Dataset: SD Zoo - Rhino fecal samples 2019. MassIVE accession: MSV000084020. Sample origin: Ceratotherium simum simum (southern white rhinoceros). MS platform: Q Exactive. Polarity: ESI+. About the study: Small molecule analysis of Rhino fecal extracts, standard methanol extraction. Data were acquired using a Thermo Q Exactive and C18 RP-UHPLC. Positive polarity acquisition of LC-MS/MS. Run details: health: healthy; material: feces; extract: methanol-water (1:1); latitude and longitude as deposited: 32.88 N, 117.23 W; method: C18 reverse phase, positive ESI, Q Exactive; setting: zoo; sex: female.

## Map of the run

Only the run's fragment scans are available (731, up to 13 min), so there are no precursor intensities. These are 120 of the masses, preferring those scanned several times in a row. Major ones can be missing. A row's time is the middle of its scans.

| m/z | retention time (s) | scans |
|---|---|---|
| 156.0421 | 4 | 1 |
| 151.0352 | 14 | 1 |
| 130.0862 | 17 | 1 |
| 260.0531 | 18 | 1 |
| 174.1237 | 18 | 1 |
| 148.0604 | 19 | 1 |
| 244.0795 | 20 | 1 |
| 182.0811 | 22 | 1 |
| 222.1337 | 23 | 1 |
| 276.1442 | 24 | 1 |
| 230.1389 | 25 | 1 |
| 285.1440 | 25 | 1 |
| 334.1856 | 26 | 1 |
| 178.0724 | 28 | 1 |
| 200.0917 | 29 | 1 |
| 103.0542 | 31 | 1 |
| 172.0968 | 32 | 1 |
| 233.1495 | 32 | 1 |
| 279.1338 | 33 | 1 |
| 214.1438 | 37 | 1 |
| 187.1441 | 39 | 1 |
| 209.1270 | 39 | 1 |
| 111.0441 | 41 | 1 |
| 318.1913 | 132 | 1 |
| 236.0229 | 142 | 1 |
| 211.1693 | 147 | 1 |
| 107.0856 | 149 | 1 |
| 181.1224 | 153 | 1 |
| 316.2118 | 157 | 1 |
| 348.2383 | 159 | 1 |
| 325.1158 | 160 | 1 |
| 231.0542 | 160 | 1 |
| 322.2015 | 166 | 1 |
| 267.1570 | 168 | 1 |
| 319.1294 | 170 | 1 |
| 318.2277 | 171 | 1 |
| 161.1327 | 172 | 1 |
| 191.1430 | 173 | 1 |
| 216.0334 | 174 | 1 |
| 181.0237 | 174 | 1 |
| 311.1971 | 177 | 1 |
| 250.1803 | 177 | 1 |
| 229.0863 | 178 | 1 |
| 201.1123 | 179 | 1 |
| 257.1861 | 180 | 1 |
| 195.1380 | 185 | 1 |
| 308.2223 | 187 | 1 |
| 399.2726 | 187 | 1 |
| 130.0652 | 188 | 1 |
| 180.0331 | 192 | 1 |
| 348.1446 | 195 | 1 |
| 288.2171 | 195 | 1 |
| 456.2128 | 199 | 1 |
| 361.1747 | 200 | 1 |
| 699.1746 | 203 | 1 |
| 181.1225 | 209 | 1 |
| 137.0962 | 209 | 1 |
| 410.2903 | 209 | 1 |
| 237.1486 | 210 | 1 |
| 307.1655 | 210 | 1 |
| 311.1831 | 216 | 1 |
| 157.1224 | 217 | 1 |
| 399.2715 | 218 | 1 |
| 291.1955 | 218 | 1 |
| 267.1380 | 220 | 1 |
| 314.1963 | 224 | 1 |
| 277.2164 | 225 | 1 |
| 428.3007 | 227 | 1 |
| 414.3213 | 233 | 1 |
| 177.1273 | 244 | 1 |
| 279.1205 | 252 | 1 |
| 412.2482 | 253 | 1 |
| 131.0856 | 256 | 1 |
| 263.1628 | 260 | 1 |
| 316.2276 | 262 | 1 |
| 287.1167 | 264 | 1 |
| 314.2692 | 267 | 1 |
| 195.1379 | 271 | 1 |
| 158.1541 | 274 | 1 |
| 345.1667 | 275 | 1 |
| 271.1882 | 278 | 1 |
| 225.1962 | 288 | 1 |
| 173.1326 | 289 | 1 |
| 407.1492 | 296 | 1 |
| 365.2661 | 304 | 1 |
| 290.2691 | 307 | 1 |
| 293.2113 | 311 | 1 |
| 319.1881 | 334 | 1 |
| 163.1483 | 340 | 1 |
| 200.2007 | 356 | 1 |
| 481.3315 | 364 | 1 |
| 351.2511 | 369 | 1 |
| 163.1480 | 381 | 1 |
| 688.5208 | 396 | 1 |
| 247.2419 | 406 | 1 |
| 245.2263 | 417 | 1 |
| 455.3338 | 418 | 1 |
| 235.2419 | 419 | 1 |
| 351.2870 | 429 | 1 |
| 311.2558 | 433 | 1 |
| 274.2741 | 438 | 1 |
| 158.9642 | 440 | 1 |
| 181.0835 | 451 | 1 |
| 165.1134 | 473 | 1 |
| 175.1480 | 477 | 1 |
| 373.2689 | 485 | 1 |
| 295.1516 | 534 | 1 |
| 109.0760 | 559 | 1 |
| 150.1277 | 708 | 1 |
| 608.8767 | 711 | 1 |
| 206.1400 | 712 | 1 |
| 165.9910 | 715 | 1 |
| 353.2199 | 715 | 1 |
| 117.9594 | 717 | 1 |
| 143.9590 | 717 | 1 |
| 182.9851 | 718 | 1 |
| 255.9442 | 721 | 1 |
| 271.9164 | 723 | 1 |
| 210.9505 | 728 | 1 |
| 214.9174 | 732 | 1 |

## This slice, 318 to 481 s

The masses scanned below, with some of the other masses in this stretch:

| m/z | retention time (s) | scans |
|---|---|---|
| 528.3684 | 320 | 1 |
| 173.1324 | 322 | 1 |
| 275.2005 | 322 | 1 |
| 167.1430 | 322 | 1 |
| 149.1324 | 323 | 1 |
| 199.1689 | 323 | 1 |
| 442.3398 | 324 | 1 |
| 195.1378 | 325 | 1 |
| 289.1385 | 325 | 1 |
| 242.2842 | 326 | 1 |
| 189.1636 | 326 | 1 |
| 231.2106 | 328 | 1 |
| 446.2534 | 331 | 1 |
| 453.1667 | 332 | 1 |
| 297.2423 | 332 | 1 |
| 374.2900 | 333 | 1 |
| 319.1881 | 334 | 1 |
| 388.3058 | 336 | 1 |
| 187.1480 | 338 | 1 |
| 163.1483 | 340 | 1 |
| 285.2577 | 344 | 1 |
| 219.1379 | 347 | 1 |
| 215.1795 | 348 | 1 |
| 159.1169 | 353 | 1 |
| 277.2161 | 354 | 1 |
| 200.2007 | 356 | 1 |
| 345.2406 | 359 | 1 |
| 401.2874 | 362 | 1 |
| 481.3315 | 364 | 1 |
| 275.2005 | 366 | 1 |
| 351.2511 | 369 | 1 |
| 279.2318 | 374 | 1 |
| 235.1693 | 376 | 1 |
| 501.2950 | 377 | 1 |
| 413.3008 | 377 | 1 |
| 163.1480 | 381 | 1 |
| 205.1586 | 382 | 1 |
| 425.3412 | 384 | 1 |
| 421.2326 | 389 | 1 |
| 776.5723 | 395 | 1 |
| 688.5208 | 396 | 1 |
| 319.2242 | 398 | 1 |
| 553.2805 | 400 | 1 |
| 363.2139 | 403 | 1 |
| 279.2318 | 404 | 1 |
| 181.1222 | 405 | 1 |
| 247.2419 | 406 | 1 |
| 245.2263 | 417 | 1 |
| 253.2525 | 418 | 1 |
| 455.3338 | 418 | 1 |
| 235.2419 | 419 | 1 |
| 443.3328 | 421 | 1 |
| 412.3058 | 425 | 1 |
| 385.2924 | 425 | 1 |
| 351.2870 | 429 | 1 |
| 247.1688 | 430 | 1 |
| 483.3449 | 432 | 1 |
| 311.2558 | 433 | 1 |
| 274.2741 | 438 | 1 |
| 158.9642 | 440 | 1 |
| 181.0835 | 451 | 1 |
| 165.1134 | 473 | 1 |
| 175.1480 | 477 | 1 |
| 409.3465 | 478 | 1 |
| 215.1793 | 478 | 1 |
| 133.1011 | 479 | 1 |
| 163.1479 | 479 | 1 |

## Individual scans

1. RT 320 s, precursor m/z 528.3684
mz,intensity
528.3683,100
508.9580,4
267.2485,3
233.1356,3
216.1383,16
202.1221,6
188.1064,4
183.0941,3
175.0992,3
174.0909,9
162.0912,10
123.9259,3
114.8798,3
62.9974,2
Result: Ion formula probably C32H50NO5+. Estimated probability 0.78.
Assigned peaks:
162.0912 C10H12NO+
174.0909 C11H12NO+
175.0992 C11H13NO+•
188.1064 C12H14NO+
202.1221 C13H16NO+
216.1383 C14H18NO+
528.3683 C32H50NO5+ (precursor)

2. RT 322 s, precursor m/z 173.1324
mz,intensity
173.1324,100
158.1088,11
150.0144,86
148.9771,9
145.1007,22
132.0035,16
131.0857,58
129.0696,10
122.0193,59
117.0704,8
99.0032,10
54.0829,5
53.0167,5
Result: The ion is C13H17+.

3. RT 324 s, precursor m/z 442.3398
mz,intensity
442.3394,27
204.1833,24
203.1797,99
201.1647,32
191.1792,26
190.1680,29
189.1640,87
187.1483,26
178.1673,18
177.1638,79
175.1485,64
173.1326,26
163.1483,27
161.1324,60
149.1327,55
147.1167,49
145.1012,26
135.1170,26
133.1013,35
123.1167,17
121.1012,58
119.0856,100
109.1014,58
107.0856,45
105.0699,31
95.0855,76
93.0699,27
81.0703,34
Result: Ion formula probably C29H45O3+. What was isolated is the M+1 isotope of that ion. Estimated probability 0.73.

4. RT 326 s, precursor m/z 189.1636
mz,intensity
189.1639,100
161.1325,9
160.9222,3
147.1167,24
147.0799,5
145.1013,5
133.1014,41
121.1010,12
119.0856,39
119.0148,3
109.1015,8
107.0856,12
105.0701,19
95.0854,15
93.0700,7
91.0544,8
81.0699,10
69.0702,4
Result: The ion is C14H21+. Estimated probability 1.00.
Assigned peaks:
69.0702 C5H9+ (C9H12 lost)
81.0699 C6H9+ (C8H12 lost)
91.0544 C7H7+ (C7H14 lost)
93.0700 C7H9+ (C7H12 lost)
95.0854 C7H11+ (C7H10 lost)
105.0701 C8H9+ (C6H12 lost)
107.0856 C8H11+ (C6H10 lost)
109.1015 C8H13+ (C6H8 lost)
119.0856 C9H11+ (C5H10 lost)
121.1010 C9H13+ (C5H8 lost)
133.1014 C10H13+ (C4H8 lost)
145.1013 C11H13+ (C3H8 lost)
147.1167 C11H15+ (C3H6 lost)
161.1325 C12H17+ (C2H4 lost)
189.1639 C14H21+ (precursor)

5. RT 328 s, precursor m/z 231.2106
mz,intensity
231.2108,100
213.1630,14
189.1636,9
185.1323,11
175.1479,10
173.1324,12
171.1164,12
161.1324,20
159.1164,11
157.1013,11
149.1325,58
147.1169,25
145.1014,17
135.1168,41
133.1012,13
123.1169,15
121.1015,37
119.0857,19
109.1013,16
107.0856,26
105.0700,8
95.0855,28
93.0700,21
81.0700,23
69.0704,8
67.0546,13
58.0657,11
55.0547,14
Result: The ion is C17H27+. Estimated probability 1.00.
Assigned peaks:
55.0547 C4H7+ (C13H20 lost)
67.0546 C5H7+ (C12H20 lost)
69.0704 C5H9+ (C12H18 lost)
81.0700 C6H9+ (C11H18 lost)
93.0700 C7H9+ (C10H18 lost)
95.0855 C7H11+ (C10H16 lost)
105.0700 C8H9+ (C9H18 lost)
107.0856 C8H11+ (C9H16 lost)
109.1013 C8H13+ (C9H14 lost)
119.0857 C9H11+ (C8H16 lost)
121.1015 C9H13+ (C8H14 lost)
123.1169 C9H15+ (C8H12 lost)
133.1012 C10H13+ (C7H14 lost)
135.1168 C10H15+ (C7H12 lost)
145.1014 C11H13+ (C6H14 lost)
147.1169 C11H15+ (C6H12 lost)
149.1325 C11H17+ (C6H10 lost)
159.1164 C12H15+ (C5H12 lost)
161.1324 C12H17+ (C5H10 lost)
173.1324 C13H17+ (C4H10 lost)
175.1479 C13H19+ (C4H8 lost)
189.1636 C14H21+ (C3H6 lost)
231.2108 C17H27+ (precursor)
Chance of each structure for C17H28O [M+H-H2O]+:
OC1(C2CCC3CCCCC3C2)C2CCCCC21, p=5%
8-(cyclohepten-1-yl)spiro[4.5]decan-8-ol, OC1(C2=CCCCCC2)CCC2(CCCC2)CC1, p=5%
di(cycloocten-1-yl)methanol, OC(C1=CCCCCCC1)C1=CCCCCCC1, p=4%
not listed, p=86%

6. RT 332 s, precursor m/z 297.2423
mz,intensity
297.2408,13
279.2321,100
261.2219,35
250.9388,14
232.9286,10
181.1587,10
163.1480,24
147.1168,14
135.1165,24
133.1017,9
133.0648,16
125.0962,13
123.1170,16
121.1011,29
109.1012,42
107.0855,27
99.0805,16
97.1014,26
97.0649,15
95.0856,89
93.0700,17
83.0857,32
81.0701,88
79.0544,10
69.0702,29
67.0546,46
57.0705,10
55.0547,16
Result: A weak lead: FA 18:1;O2, C18H34O4, [M+H-H2O]+. Estimated probability 0.54.
Assigned peaks:
55.0547 C4H7+
57.0705 C4H9+
67.0546 C5H7+
69.0702 C5H9+
79.0544 C6H7+
81.0701 C6H9+
83.0857 C6H11+
93.0700 C7H9+
95.0856 C7H11+
97.0649 C6H9O+
97.1014 C7H13+
99.0805 C6H11O+ (C12H22O2 lost)
107.0855 C8H11+ (C10H22O3 lost)
109.1012 C8H13+ (C10H20O3 lost)
121.1011 C9H13+ (C9H20O3 lost)
123.1170 C9H15+ (C9H18O3 lost)
125.0962 C8H13O+ (C10H20O2 lost)
133.0648 C9H9O+
133.1017 C10H13+
135.1165 C10H15+ (C8H18O3 lost)
147.1168 C11H15+
163.1480 C12H19+ (C6H14O3 lost)
181.1587 C12H21O+ (C6H12O2 lost)
261.2219 C18H29O+ (2 H2O lost)
279.2321 C18H31O2+ (H2O lost)
297.2408 C18H33O3+ (precursor)

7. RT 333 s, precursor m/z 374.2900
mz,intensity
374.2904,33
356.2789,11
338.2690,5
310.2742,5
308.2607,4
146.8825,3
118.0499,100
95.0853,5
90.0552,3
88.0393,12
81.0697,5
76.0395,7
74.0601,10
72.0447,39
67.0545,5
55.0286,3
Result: Ion C20H40NO5+, likely [M+H]+ of C20H39NO5; structure open. Estimated probability 0.88.
Assigned peaks:
67.0545 C5H7+
72.0447 C3H6NO+
74.0601 C3H8NO+
76.0395 C2H6NO2+
81.0697 C6H9+
88.0393 C3H6NO2+
95.0853 C7H11+
118.0499 C4H8NO3+
310.2742 C19H36NO2+ (CH2O2 + H2O lost)
338.2690 C20H36NO3+ (2 H2O lost)
356.2789 C20H38NO4+ (H2O lost)
374.2904 C20H40NO5+ (precursor)

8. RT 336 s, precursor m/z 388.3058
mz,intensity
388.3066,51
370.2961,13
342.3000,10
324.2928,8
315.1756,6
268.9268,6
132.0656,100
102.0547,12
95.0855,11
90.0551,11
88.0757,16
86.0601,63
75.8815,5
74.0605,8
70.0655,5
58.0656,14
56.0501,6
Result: Ion C21H42NO5+, likely [M+H]+ of C21H41NO5; structure open. Estimated probability 0.83.
Assigned peaks:
56.0501 C3H6N+
58.0656 C3H8N+
70.0655 C4H8N+
74.0605 C3H8NO+
86.0601 C4H8NO+
88.0757 C4H10NO+
90.0551 C3H8NO2+
95.0855 C7H11+
102.0547 C4H8NO2+
132.0656 C5H10NO3+
342.3000 C20H40NO3+ (CH2O2 lost)
370.2961 C21H40NO4+ (H2O lost)
388.3066 C21H42NO5+ (precursor)

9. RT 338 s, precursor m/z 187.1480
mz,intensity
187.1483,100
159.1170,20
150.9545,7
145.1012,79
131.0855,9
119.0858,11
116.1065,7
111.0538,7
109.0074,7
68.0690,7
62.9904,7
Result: The ion is C14H19+. Estimated probability 0.99.
Assigned peaks:
119.0858 C9H11+ (C5H8 lost)
131.0855 C10H11+ (C4H8 lost)
145.1012 C11H13+ (C3H6 lost)
159.1170 C12H15+ (C2H4 lost)
187.1483 C14H19+ (precursor)

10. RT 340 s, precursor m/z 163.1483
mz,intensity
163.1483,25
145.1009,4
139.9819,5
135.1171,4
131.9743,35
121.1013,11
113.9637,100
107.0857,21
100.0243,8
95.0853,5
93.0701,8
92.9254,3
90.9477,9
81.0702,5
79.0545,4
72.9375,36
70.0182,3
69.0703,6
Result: Ion formula probably C12H19+. This spectrum alone may not be enough to confirm it. Much of the strong signal is not assigned to this ion.

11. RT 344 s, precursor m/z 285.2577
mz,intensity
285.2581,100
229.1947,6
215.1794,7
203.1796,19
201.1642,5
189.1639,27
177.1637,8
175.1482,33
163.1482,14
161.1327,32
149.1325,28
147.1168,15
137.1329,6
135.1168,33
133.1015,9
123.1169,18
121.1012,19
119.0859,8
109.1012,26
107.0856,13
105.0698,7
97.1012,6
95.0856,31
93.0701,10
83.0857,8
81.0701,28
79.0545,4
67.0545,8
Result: The ion is C21H33+. Estimated probability 1.00. Class: Steroids and steroid derivatives.
Assigned peaks:
67.0545 C5H7+
79.0545 C6H7+
81.0701 C6H9+
83.0857 C6H11+
93.0701 C7H9+ (C14H24 lost)
95.0856 C7H11+ (C14H22 lost)
97.1012 C7H13+ (C14H20 lost)
105.0698 C8H9+ (C13H24 lost)
107.0856 C8H11+ (C13H22 lost)
109.1012 C8H13+ (C13H20 lost)
119.0859 C9H11+ (C12H22 lost)
121.1012 C9H13+ (C12H20 lost)
123.1169 C9H15+ (C12H18 lost)
133.1015 C10H13+ (C11H20 lost)
135.1168 C10H15+ (C11H18 lost)
137.1329 C10H17+ (C11H16 lost)
147.1168 C11H15+ (C10H18 lost)
149.1325 C11H17+ (C10H16 lost)
161.1327 C12H17+ (C9H16 lost)
163.1482 C12H19+ (C9H14 lost)
175.1482 C13H19+ (C8H14 lost)
177.1637 C13H21+ (C8H12 lost)
189.1639 C14H21+ (C7H12 lost)
201.1642 C15H21+ (C6H12 lost)
203.1796 C15H23+ (C6H10 lost)
215.1794 C16H23+ (C5H10 lost)
229.1947 C17H25+ (C4H8 lost)
285.2581 C21H33+ (precursor)
Chance of each structure:
pregnanediol, CC(O)C1CCC2C3CCC4CC(O)CCC4(C)C3CCC12C as [M+H-2H2O]+, p=41%
5alpha-pregnene-3beta-ol, C=CC1CCC2C3CCC4CC(O)CCC4(C)C3CCC12C as [M+H-H2O]+, p=4%
not listed, p=55%

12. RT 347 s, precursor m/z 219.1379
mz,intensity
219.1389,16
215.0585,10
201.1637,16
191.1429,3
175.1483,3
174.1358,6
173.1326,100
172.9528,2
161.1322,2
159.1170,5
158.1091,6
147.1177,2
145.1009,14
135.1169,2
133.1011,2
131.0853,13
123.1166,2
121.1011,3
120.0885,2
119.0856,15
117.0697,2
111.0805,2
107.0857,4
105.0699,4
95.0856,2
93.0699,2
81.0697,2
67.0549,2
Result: The ion is C14H19O2+. Estimated probability 1.00.
Assigned peaks:
105.0699 C8H9+ (C6H10O2 lost)
107.0857 C8H11+ (C6H8O2 lost)
119.0856 C9H11+ (C5H8O2 lost)
131.0853 C10H11+ (C4H8O2 lost)
145.1009 C11H13+ (C3H6O2 lost)
159.1170 C12H15+ (C2H4O2 lost)
173.1326 C13H17+ (CH2O2 lost)
219.1389 C14H19O2+ (precursor)

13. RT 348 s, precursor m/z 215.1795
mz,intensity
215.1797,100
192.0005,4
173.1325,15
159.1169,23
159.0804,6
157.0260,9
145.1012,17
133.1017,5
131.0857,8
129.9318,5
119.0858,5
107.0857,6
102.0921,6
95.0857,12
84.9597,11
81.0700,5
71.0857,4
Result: The ion is C16H23+. Estimated probability 1.00.
Assigned peaks:
71.0857 C5H11+ (C11H12 lost)
81.0700 C6H9+ (C10H14 lost)
95.0857 C7H11+ (C9H12 lost)
107.0857 C8H11+ (C8H12 lost)
119.0858 C9H11+ (C7H12 lost)
131.0857 C10H11+ (C6H12 lost)
133.1017 C10H13+ (C6H10 lost)
145.1012 C11H13+ (C5H10 lost)
159.1169 C12H15+ (C4H8 lost)
173.1325 C13H17+ (C3H6 lost)
215.1797 C16H23+ (precursor)

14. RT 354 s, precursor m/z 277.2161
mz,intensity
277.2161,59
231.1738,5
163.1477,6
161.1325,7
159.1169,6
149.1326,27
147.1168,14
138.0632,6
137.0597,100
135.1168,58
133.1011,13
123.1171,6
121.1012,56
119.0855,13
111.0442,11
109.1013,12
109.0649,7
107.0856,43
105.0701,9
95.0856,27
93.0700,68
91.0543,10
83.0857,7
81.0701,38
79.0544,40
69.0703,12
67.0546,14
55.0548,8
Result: [M+H-H2O]+ of FA 18:3;O, C18H30O3; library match, given at the level the spectrum supports. The places of the oxygens and of any double bond are not determined. Belongs to fatty acid.
Assigned peaks:
55.0548 C4H7+
67.0546 C5H7+
69.0703 C5H9+
79.0544 C6H7+ (C12H22O2 lost)
81.0701 C6H9+ (C12H20O2 lost)
83.0857 C6H11+ (C12H18O2 lost)
91.0543 C7H7+ (C11H22O2 lost)
93.0700 C7H9+ (C11H20O2 lost)
95.0856 C7H11+ (C11H18O2 lost)
105.0701 C8H9+ (C10H20O2 lost)
107.0856 C8H11+ (C10H18O2 lost)
109.1013 C8H13+ (C10H16O2 lost)
119.0855 C9H11+ (C9H18O2 lost)
121.1012 C9H13+ (C9H16O2 lost)
123.1171 C9H15+ (C9H14O2 lost)
133.1011 C10H13+ (C8H16O2 lost)
135.1168 C10H15+ (C8H14O2 lost)
137.0597 C8H9O2+ (C10H20 lost)
147.1168 C11H15+ (C7H14O2 lost)
149.1326 C11H17+ (C7H12O2 lost)
159.1169 C12H15+ (C6H14O2 lost)
161.1325 C12H17+ (C6H12O2 lost)
163.1477 C12H19+ (C6H10O2 lost)
277.2161 C18H29O2+ (precursor)

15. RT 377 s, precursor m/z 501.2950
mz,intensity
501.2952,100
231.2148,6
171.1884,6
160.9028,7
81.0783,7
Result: The ion is C24H47NaO7P+. Another ion of the same compound would help confirm this.

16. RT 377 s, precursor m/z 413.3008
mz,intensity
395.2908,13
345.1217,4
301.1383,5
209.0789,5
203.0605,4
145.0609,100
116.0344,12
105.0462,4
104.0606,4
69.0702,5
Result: Ion C22H41N2O5+, likely [M+H]+ of C22H40N2O5; structure open. Estimated probability 0.78. Class: Carboxylic acids and derivatives.
Assigned peaks:
69.0702 C5H9+
116.0344 C4H6NO3+
145.0609 C5H9N2O3+
395.2908 C22H39N2O4+ (H2O lost)

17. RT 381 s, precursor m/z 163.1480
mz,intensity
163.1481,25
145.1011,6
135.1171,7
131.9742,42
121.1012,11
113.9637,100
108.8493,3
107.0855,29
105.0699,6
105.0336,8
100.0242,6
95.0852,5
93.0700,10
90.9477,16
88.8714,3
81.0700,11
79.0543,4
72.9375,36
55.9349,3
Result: The ion is C12H19+. May be an in-source fragment. Much of the strong signal is not assigned to this ion.

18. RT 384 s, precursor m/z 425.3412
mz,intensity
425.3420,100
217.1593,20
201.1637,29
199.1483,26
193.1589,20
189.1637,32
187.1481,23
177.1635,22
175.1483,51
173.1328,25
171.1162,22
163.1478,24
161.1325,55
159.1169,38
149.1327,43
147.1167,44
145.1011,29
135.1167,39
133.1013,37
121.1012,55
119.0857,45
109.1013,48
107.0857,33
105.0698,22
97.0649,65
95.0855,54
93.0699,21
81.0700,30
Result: The ion is C29H45O2+. Estimated probability 1.00.
Assigned peaks:
81.0700 C6H9+
93.0699 C7H9+
95.0855 C7H11+
97.0649 C6H9O+
105.0698 C8H9+
107.0857 C8H11+
109.1013 C8H13+
119.0857 C9H11+
121.1012 C9H13+
133.1013 C10H13+
135.1167 C10H15+
145.1011 C11H13+
147.1167 C11H15+
149.1327 C11H17+
159.1169 C12H15+
161.1325 C12H17+
163.1478 C12H19+
171.1162 C13H15+
173.1328 C13H17+
175.1483 C13H19+
177.1635 C13H21+
187.1481 C14H19+
189.1637 C14H21+
193.1589 C13H21O+
199.1483 C15H19+
201.1637 C15H21+
217.1593 C15H21O+
425.3420 C29H45O2+ (precursor)

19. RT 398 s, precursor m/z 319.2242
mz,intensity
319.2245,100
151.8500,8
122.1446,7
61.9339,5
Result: The ion is C18H32NaO3+. Another ion of the same compound would help confirm this.

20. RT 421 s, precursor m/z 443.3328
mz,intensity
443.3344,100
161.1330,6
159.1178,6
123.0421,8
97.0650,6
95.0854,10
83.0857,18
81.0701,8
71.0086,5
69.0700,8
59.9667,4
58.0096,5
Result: Fragments with one fitting formula: 161.1330 C12H17+, 97.0650 C6H9O+, 95.0854 C7H11+, 83.0857 C6H11+, 81.0701 C6H9+, 69.0700 C5H9+.

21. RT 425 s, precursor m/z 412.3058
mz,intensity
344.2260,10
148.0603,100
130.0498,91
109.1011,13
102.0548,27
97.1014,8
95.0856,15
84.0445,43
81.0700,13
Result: A weak lead: FA 18:1 amide of glutamic acid, C23H41NO5, [M+H]+. Estimated probability 0.52.
Assigned peaks:
81.0700 C6H9+
84.0445 C4H6NO+
95.0856 C7H11+
97.1014 C7H13+
102.0548 C4H8NO2+
109.1011 C8H13+
130.0498 C5H8NO3+
148.0603 C5H10NO4+

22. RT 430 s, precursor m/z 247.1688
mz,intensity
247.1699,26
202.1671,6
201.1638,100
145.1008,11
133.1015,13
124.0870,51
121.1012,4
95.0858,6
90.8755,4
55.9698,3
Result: The ion is C16H23O2+. Estimated probability 1.00.
Assigned peaks:
95.0858 C7H11+ (C9H12O2 lost)
133.1015 C10H13+ (C6H10O2 lost)
145.1008 C11H13+ (C5H10O2 lost)
201.1638 C15H21+ (CH2O2 lost)
247.1699 C16H23O2+ (precursor)

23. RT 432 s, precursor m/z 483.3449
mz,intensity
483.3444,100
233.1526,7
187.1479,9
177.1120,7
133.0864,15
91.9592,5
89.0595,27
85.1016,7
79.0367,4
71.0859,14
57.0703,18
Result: Formula candidates: C24H52O7P+ 0.56. The first would be C24H51O7P as [M+H]+. Assuming C24H52O7P+: peaks explained: 187.1479 C14H19+, 85.1016 C6H13+, 71.0859 C5H11+, 57.0703 C4H9+.

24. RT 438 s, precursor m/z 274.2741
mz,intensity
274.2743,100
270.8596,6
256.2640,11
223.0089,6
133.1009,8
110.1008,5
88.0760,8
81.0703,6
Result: The ion is C16H36NO2+. Estimated probability 1.00.
Assigned peaks:
81.0703 C6H9+
88.0760 C4H10NO+ (C12H26O lost)
256.2640 C16H34NO+ (H2O lost)
274.2743 C16H36NO2+ (precursor)

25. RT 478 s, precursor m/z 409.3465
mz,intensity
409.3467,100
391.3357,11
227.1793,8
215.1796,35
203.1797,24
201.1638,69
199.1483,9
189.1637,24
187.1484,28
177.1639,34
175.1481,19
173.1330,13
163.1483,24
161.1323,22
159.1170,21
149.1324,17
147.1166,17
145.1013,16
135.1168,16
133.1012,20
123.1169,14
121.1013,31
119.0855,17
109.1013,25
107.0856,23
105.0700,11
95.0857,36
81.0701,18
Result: The ion is C29H45O+. Estimated probability 1.00.
Assigned peaks:
81.0701 C6H9+
95.0857 C7H11+
105.0700 C8H9+
107.0856 C8H11+
109.1013 C8H13+
119.0855 C9H11+
121.1013 C9H13+
123.1169 C9H15+
133.1012 C10H13+
135.1168 C10H15+
145.1013 C11H13+
147.1166 C11H15+
149.1324 C11H17+
159.1170 C12H15+
161.1323 C12H17+
163.1483 C12H19+
173.1330 C13H17+
175.1481 C13H19+
177.1639 C13H21+
187.1484 C14H19+
189.1637 C14H21+
199.1483 C15H19+
201.1638 C15H21+
203.1797 C15H23+
215.1796 C16H23+ (C13H22O lost)
227.1793 C17H23+ (C12H22O lost)
391.3357 C29H43+ (H2O lost)
409.3467 C29H45O+ (precursor)

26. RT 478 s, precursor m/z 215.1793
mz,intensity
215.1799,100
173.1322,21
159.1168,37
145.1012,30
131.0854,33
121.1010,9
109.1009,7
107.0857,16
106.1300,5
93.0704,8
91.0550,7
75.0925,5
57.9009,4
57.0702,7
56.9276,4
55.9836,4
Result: The ion is C16H23+. Estimated probability 1.00.
Assigned peaks:
57.0702 C4H9+ (C12H14 lost)
91.0550 C7H7+ (C9H16 lost)
93.0704 C7H9+ (C9H14 lost)
107.0857 C8H11+ (C8H12 lost)
109.1009 C8H13+ (C8H10 lost)
121.1010 C9H13+ (C7H10 lost)
131.0854 C10H11+ (C6H12 lost)
145.1012 C11H13+ (C5H10 lost)
159.1168 C12H15+ (C4H8 lost)
173.1322 C13H17+ (C3H6 lost)
215.1799 C16H23+ (precursor)

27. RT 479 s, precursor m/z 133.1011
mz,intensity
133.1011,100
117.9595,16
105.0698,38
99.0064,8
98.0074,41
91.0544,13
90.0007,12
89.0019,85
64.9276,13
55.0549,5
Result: The ion is C10H13+.

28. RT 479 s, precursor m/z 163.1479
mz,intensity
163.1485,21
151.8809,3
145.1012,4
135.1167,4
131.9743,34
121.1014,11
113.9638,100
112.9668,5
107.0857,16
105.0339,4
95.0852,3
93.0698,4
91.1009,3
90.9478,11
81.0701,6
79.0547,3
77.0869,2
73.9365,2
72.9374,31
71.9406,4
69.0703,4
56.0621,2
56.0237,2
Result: The ion is C12H19+. This scan alone may not settle the call. Much of the strong signal is not assigned to this ion.

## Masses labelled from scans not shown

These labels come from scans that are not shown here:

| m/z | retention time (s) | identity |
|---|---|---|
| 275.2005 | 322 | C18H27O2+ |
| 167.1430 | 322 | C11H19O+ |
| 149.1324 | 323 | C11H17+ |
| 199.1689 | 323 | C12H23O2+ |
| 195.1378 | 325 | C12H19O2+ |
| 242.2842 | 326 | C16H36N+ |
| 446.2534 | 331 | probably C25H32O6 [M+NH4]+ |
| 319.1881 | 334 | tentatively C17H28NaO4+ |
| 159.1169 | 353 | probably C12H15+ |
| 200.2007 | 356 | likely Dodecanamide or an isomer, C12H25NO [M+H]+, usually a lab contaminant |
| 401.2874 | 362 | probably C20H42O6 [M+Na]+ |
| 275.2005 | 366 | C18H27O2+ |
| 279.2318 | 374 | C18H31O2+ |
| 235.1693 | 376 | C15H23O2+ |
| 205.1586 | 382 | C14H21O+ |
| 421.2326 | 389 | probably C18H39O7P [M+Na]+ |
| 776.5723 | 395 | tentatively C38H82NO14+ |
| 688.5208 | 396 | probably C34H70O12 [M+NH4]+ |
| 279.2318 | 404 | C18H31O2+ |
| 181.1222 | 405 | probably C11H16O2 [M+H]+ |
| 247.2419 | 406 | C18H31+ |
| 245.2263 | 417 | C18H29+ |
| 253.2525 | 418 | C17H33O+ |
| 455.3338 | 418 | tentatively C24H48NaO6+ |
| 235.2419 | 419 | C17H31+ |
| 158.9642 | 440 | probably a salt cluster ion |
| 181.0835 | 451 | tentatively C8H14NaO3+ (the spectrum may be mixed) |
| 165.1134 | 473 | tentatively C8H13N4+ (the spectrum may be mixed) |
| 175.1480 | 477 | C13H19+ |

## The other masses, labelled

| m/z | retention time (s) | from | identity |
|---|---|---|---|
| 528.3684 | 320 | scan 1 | tentatively C32H50NO5+ |
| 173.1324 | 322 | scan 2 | probably C13H17+ |
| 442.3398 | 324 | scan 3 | perhaps an isotope peak of C29H45O3+ |
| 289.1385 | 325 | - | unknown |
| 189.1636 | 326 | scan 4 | C14H21+ |
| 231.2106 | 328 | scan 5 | C17H27+ |
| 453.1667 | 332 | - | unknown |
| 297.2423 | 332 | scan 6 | tentatively FA 18:1;O2, C18H34O4 [M+H-H2O]+ |
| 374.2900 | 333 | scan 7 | probably C20H39NO5 [M+H]+ |
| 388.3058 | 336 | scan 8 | probably C21H41NO5 [M+H]+ |
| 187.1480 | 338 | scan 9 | C14H19+ |
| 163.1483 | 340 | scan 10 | tentatively C12H19+ (the spectrum may be mixed) |
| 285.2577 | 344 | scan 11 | C21H33+ |
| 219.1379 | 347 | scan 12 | C14H19O2+ |
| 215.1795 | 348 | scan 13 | C16H23+ |
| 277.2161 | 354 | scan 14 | putatively FA 18:3;O, C18H30O3 [M+H-H2O]+ |
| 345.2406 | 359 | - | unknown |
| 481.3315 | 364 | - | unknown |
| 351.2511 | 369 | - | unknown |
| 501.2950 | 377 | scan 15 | probably C24H47NaO7P+ |
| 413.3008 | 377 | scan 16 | probably C22H40N2O5 [M+H]+ |
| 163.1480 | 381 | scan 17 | probably C12H19+ (the spectrum may be mixed) |
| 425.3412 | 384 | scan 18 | C29H45O2+ |
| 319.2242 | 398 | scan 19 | probably C18H32NaO3+ |
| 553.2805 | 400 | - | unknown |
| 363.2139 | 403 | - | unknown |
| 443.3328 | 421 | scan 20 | unknown |
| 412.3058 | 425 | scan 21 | tentatively FA 18:1 amide of glutamic acid, C23H41NO5 [M+H]+ |
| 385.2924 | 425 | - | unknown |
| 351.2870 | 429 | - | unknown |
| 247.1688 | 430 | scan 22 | C16H23O2+ |
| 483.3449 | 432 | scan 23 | unknown |
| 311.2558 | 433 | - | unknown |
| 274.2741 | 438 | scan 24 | C16H36NO2+ |
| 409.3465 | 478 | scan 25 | C29H45O+ |
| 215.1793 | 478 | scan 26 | C16H23+ |
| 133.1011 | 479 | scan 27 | probably C10H13+ |
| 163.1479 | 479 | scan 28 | probably C12H19+ (the spectrum may be mixed) |